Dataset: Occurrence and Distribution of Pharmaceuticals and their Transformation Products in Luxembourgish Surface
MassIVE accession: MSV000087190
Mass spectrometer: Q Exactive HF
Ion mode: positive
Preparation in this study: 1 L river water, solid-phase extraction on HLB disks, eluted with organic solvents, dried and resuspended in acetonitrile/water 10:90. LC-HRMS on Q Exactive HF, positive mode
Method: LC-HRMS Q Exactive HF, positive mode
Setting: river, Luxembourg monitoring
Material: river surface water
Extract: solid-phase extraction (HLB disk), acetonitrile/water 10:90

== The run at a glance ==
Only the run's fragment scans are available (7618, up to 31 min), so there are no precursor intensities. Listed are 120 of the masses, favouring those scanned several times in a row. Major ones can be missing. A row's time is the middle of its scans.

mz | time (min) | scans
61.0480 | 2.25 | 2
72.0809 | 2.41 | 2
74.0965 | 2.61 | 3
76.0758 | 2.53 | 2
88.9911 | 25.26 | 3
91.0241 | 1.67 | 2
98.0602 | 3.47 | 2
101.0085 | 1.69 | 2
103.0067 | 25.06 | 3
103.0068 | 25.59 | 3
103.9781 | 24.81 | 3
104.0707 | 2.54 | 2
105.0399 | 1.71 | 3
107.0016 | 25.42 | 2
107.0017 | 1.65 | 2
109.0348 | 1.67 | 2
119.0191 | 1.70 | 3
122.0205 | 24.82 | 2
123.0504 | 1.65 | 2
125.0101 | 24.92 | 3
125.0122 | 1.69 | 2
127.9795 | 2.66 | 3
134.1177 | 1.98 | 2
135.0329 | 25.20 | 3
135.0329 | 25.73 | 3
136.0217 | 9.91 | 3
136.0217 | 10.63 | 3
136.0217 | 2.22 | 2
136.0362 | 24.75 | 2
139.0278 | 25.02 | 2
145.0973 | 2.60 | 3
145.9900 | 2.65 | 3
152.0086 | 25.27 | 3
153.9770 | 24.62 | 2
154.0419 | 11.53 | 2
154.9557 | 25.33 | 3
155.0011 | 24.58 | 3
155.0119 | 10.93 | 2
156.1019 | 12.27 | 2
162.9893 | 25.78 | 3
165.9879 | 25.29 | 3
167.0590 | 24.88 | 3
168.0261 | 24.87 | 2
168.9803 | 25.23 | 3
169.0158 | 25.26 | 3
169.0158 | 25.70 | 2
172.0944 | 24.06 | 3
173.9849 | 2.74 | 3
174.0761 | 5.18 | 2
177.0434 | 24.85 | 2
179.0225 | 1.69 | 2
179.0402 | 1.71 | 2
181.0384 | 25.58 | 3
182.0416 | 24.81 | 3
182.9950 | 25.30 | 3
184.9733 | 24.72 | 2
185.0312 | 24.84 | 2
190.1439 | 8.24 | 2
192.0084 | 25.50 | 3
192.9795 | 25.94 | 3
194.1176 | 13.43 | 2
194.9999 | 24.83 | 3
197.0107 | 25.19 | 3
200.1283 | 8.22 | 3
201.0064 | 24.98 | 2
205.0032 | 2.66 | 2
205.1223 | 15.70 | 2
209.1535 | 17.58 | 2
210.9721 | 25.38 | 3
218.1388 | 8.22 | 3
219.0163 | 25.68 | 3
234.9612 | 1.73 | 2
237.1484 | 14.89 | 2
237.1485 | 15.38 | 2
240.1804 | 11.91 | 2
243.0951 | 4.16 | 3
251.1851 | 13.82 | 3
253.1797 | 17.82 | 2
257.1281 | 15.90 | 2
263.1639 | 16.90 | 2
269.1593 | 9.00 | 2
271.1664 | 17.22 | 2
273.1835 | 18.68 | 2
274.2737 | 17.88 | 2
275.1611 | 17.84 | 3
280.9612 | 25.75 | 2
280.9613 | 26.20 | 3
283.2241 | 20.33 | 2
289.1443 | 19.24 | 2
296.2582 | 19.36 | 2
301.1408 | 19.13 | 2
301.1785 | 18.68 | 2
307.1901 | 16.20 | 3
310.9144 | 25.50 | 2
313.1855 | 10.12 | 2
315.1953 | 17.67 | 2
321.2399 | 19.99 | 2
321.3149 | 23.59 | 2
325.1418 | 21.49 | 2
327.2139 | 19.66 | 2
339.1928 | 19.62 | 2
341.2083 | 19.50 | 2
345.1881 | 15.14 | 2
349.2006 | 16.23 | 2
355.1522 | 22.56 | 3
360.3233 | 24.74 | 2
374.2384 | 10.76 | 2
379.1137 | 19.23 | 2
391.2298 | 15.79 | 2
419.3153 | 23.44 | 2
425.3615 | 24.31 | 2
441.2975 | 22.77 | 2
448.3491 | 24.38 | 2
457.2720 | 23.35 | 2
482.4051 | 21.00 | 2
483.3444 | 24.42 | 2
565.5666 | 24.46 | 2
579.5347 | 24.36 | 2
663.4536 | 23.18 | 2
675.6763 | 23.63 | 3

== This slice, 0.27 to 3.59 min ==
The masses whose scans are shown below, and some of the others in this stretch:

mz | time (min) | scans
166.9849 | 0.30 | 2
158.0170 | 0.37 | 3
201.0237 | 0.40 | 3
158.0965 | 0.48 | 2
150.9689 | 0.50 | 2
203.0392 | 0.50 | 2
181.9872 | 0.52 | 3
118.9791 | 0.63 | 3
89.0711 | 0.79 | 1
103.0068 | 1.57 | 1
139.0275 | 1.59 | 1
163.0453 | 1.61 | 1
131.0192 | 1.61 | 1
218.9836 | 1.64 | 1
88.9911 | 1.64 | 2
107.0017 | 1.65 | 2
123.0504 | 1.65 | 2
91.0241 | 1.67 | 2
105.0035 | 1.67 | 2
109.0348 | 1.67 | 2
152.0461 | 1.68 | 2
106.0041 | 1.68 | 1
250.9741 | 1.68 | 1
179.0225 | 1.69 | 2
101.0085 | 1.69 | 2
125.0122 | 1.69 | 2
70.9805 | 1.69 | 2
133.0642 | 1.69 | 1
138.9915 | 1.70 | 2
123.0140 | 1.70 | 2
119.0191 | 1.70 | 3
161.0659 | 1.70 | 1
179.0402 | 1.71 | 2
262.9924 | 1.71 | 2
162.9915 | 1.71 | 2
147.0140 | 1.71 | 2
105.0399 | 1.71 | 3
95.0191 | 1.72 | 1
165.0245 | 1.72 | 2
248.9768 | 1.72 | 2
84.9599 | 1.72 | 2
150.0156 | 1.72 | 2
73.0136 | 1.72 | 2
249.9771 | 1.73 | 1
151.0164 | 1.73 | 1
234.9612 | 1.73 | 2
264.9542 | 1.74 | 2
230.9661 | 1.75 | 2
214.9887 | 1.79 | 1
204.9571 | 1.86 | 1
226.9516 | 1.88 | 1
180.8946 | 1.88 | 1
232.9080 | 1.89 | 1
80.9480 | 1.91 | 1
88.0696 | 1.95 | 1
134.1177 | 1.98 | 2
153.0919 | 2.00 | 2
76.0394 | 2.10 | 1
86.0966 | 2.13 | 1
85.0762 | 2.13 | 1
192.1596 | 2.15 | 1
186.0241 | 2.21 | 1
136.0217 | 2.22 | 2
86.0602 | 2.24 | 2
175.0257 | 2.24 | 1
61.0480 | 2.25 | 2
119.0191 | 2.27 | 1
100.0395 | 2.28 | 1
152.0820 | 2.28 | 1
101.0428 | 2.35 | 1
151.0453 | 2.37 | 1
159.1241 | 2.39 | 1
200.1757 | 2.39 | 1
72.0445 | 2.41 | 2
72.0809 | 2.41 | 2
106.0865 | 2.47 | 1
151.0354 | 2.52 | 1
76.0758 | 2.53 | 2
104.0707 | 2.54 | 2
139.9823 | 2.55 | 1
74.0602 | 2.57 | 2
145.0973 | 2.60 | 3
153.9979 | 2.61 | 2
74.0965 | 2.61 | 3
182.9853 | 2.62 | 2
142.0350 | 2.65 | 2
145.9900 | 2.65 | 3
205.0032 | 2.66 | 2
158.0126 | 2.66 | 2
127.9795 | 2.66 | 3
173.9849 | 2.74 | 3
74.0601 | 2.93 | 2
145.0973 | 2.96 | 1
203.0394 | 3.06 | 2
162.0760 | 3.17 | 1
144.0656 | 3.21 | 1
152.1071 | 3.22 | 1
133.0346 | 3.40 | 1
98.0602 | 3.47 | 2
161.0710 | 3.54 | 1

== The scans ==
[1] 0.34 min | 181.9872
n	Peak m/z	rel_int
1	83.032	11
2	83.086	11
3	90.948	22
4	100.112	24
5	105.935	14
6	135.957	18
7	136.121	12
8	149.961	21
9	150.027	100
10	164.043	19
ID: Probably not a sample metabolite as such: iron adduct ion, FeC3H10O5+. A better scan would help confirm this.

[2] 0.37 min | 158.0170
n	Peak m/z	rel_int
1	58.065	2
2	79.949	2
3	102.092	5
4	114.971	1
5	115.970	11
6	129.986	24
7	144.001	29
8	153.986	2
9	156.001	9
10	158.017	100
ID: Reads as metal adduct ion.

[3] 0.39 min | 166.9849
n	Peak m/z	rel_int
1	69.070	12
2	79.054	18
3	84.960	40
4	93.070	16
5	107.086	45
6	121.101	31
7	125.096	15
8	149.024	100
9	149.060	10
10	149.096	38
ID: Unassigned.

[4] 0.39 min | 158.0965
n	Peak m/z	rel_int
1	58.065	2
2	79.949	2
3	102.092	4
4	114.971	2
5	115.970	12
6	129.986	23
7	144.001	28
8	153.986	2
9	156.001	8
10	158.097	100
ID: Unassigned.

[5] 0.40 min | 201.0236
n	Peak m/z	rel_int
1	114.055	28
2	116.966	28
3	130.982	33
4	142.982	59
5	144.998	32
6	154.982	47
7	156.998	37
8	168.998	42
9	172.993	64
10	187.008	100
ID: Neutral losses: C2H4 to 172.993, CH4O to 168.998, C2H6O to 154.982.

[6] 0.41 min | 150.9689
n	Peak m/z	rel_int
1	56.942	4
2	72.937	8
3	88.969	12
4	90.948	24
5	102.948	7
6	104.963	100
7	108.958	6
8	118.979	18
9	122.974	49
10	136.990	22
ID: Reads as inorganic or metal-containing ion.

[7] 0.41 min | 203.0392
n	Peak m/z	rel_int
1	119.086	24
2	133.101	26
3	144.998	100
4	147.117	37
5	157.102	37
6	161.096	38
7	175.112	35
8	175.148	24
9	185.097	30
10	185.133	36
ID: Unknown.

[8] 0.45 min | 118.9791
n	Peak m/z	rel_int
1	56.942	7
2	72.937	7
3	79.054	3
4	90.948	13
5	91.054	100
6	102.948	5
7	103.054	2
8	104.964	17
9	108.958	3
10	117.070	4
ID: Neutral losses: C2H4 to 90.948.

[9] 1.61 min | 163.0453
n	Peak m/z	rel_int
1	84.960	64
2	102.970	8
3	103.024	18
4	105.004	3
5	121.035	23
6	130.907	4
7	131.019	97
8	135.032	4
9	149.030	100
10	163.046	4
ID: Neutral losses: CH4O to 131.019, C2H2O to 121.035, C2H4O2 to 103.024.

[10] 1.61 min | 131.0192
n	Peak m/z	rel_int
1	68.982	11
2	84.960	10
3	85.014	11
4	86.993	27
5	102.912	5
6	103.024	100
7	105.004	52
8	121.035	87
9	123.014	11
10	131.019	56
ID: Probably not a sample metabolite as such: magnesium adduct ion, MgC3H7O4+.

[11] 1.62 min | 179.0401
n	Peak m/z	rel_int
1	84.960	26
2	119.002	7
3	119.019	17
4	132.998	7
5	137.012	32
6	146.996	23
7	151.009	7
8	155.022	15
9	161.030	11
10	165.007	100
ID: Neutral losses: H2O to 161.030, C2H4O2 to 119.019.

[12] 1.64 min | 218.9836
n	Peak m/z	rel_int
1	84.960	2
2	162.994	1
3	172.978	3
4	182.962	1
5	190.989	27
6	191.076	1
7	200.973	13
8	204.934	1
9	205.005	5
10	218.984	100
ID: Tentative composition C7H4N2NaO3S+. This spectrum alone may not be enough to confirm it.
Peaks:
- 218.984 = precursor
- 190.989 = C6H4N2NaO2S+ (loss of CO)

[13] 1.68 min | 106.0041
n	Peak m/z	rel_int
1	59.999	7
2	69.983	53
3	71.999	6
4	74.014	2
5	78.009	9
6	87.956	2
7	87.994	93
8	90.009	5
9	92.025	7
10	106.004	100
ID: Neutral losses: H2O to 87.994, 2 H2O to 69.983.

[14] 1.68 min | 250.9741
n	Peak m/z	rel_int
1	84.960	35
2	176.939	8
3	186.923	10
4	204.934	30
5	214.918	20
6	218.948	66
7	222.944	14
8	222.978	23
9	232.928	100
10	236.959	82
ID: Reads as inorganic or metal-containing ion.

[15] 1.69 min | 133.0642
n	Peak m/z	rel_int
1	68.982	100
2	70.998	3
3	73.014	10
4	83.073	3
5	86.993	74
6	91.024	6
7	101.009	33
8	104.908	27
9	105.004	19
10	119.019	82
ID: Tentative composition C9H9O+. May be an in-source fragment. Some main peaks are unassigned, so the spectrum may be mixed.

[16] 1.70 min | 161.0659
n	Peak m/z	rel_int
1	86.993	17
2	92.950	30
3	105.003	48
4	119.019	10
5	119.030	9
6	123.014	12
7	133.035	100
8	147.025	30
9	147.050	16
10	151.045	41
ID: Neutral losses: C2H4 to 133.035, C4H8 to 105.003.

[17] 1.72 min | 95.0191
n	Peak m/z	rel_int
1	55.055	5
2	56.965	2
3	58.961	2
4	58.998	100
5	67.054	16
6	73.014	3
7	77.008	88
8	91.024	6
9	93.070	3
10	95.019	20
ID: Neutral losses: H2O to 77.008, 2 H2O to 58.998.

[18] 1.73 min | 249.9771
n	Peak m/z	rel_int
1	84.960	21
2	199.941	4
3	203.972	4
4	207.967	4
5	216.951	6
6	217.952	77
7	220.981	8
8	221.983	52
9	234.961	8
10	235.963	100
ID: Reads as inorganic or metal-containing ion.

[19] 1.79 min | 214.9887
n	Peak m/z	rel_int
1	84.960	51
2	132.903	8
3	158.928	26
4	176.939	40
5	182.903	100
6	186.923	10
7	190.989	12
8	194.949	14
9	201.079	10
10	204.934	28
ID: Reads as inorganic or metal-containing ion.

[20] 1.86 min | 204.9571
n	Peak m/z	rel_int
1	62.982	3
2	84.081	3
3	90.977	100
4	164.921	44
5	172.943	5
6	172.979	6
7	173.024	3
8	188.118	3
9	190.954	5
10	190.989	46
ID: Reads as inorganic or metal-containing ion.

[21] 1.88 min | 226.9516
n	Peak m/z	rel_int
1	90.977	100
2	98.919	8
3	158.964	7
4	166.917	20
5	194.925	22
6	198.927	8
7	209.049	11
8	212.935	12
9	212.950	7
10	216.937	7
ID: Reads as salt cluster ion.

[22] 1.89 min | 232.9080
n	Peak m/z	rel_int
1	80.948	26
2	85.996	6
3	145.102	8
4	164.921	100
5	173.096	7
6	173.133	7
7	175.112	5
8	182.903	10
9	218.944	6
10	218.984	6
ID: Reads as inorganic or metal-containing ion. A better scan would help confirm this.

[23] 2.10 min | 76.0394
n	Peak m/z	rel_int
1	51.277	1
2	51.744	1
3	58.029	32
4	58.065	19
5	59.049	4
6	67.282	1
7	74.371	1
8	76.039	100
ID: [M+H]+ of C2H5NO2; best candidate, uncertain: Glycine, NCC(=O)O. Class: Carboxylic acids and derivatives.
Peaks:
- 76.039 = precursor
- 58.029 = C2H4NO+ (loss of H2O)
Chance of each structure for C2H5NO2 [M+H]+:
- Glycine, NCC(=O)O: 0.51
- 2-hydroxyacetamide, NC(=O)CO: 0.03
- none of these: 0.46

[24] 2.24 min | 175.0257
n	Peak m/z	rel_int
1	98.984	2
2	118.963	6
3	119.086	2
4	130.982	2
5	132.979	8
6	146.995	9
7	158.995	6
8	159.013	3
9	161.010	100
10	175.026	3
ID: Probably not a sample metabolite as such: calcium adduct ion, CaC3H12O4Na+.

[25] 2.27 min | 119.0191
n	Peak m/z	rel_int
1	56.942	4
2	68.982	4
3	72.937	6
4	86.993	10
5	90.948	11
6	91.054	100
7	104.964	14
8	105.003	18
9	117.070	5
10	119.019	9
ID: Probably not a sample metabolite as such: magnesium adduct ion, MgC2H7O4+. A better scan would help confirm this.

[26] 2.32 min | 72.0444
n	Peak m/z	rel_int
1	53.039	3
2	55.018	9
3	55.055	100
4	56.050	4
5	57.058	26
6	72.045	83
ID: Tentative composition C3H6NO+.

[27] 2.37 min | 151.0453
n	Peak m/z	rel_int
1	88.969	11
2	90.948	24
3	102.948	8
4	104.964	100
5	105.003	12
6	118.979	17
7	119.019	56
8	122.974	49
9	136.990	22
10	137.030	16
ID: Neutral losses: CH4O to 119.019, C2H6O to 105.003.

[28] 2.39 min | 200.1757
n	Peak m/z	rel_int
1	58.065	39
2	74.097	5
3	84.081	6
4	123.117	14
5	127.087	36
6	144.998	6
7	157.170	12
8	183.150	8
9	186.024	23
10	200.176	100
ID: Likely formula C10H21N3O ([M+H]+, ion C10H22N3O+).
Peaks:
- 200.176 = precursor
- 183.150 = C10H19N2O+ (loss of NH3)
- 157.170 = C9H21N2+ (loss of HNCO)
- 127.087 = C6H11N2O+ (loss of C4H11N)
- 123.117 = C9H15+ (loss of CH7N3O)
- 84.081 = C5H10N+
- 74.097 = C4H12N+
- 58.065 = C3H8N+
Chance of each structure for C10H21N3O [M+H]+:
- (2,2,6,6-tetramethylpiperidin-4-yl)urea, CC1(C)CC(NC(N)=O)CC(C)(C)N1: 0.20
- Diethylcarbamazine, CCN(CC)C(=O)N1CCN(C)CC1: 0.13
- none of these: 0.67

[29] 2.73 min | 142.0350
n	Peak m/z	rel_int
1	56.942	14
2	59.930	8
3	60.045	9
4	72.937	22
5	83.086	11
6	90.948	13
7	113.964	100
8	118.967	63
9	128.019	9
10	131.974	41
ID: No annotation.

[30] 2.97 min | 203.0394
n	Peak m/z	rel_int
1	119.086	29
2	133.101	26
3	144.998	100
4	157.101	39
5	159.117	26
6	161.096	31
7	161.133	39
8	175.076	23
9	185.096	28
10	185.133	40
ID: Not annotated.

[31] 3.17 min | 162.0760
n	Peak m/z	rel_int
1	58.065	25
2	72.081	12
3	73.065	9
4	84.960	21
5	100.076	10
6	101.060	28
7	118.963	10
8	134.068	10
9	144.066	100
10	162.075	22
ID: Formula candidates: C6H12NO4+ 0.93. Top candidate: [M+H]+ of C6H11NO4. Under C6H12NO4+: assigned product ions: 144.066 C6H10NO3+, 101.060 C5H9O2+, 100.076 C5H10NO+, 73.065 C4H9O+, 72.081 C4H10N+, 58.065 C3H8N+. Neutral losses: H2O to 144.066.

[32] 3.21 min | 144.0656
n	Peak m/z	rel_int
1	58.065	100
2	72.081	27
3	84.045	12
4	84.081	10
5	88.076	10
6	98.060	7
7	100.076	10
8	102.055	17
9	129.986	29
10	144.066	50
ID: The ion is C6H10NO3+.
Peaks:
- 144.066 = precursor
- 102.055 = C4H8NO2+ (loss of C2H2O)
- 100.076 = C5H10NO+ (loss of CO2)
- 98.060 = C5H8NO+ (loss of CH2O2)
- 88.076 = C4H10NO+ (loss of C2O2)
- 84.045 = C4H6NO+ (loss of C2H4O2)
- 72.081 = C4H10N+ (loss of C2O3)
- 58.065 = C3H8N+ (loss of C3H2O3)

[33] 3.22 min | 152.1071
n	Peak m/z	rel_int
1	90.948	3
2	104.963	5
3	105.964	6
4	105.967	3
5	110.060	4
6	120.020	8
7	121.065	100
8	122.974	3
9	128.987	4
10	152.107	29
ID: The ion is C9H14NO+.
Peaks:
- 152.107 = precursor
- 121.065 = C8H9O+ (loss of CH5N)
- 110.060 = C6H8NO+ (loss of C3H6)

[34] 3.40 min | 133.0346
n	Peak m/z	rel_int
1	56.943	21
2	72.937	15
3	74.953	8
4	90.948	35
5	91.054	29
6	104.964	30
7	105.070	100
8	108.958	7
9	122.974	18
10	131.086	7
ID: Unknown.

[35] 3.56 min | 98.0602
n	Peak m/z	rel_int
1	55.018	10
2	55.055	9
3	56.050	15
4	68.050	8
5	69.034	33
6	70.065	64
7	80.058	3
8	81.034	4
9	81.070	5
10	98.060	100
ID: The ion is C5H8NO+.
Peaks:
- 98.060 = precursor
- 81.034 = C5H5O+ (loss of NH3)
- 70.065 = C4H8N+ (loss of CO)
- 69.034 = C4H5O+ (loss of CH3N)
- 68.050 = C4H6N+ (loss of CH2O)
- 56.050 = C3H6N+ (loss of C2H2O)
- 55.055 = C4H7+ (loss of HNCO)
- 55.018 = C3H3O+ (loss of C2H5N)

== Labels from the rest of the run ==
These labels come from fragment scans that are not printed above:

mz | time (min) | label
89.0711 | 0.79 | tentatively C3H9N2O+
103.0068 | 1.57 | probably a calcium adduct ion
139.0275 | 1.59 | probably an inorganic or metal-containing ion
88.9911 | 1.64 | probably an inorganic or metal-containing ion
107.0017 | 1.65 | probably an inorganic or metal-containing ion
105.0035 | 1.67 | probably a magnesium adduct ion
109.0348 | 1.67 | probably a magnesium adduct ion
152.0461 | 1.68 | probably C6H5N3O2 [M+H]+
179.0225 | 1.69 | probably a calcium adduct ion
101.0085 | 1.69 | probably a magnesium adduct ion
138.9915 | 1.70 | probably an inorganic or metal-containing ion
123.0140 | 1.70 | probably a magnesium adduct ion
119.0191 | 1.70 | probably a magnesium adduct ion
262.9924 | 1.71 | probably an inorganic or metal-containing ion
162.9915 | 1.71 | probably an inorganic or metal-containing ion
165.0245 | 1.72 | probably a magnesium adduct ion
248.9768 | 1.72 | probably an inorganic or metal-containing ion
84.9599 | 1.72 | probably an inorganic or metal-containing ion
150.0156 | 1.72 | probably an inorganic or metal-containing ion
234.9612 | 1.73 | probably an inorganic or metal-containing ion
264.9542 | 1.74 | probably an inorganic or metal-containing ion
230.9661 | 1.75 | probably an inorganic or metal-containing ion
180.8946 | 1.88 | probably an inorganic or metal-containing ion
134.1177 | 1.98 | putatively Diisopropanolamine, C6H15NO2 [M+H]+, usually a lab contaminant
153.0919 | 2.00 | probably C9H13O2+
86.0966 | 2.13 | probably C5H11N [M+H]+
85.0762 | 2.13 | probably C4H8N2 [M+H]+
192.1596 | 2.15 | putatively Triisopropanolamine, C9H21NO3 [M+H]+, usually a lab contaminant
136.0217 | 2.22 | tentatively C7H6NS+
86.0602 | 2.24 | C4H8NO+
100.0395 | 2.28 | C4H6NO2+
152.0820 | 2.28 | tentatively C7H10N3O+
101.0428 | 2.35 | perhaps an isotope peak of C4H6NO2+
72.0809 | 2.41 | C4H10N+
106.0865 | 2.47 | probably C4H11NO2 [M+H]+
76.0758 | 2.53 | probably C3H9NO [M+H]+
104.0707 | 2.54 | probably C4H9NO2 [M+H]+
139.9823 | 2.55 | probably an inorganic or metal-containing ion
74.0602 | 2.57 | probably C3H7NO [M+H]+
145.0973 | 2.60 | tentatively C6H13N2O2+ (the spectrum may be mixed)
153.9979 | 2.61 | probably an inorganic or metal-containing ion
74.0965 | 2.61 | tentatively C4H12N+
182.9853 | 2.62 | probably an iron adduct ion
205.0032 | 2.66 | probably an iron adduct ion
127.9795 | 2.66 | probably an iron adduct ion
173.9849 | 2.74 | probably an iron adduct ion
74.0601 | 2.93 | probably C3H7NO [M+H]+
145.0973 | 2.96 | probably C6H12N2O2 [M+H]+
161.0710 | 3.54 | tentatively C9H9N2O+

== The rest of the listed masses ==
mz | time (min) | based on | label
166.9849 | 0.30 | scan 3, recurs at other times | no label (perhaps background, or a peak's tail)
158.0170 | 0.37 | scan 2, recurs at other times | probably a metal adduct ion (perhaps background, or a peak's tail)
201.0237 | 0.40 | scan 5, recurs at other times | no label (perhaps background, or a peak's tail)
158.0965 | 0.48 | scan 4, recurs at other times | no label (perhaps background, or a peak's tail)
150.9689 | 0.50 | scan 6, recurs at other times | probably an inorganic or metal-containing ion (perhaps background, or a peak's tail)
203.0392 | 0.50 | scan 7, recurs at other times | no label (perhaps background, or a peak's tail)
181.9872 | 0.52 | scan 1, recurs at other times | probably an iron adduct ion (perhaps background, or a peak's tail)
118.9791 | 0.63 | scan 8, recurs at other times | no label (perhaps background, or a peak's tail)
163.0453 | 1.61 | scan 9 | no label
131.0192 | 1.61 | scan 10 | probably a magnesium adduct ion
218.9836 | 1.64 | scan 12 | tentatively C7H4N2NaO3S+
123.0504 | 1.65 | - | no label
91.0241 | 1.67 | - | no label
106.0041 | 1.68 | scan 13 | no label
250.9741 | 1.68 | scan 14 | probably an inorganic or metal-containing ion
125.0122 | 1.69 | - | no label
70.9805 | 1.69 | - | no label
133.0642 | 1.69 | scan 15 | tentatively C9H9O+ (the spectrum may be mixed)
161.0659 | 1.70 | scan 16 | no label
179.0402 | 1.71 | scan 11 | no label
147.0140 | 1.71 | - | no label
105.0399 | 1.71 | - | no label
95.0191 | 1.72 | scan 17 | no label
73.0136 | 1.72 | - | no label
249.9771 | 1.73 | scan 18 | probably an inorganic or metal-containing ion
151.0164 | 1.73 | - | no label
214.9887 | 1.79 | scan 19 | probably an inorganic or metal-containing ion
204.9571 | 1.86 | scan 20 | probably an inorganic or metal-containing ion
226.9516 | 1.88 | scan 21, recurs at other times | probably a salt cluster ion (perhaps background, or a peak's tail)
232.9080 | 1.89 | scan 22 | probably an inorganic or metal-containing ion
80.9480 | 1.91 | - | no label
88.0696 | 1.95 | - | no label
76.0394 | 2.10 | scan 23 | tentatively Glycine, C2H5NO2 [M+H]+
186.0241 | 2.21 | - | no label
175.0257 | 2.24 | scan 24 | probably a calcium adduct ion
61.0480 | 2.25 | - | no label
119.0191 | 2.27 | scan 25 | probably a magnesium adduct ion
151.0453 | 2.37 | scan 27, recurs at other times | no label (perhaps background, or a peak's tail)
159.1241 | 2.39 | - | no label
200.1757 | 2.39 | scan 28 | probably C10H21N3O [M+H]+
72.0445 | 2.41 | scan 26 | tentatively C3H6NO+
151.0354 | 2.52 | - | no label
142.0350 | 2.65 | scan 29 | no label
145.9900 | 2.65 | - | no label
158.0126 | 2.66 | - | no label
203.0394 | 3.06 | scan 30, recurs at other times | no label (perhaps background, or a peak's tail)
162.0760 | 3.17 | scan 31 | no label
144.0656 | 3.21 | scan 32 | C6H10NO3+
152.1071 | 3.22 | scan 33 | C9H14NO+
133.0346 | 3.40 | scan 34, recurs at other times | no label (perhaps background, or a peak's tail)
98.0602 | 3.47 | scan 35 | C5H8NO+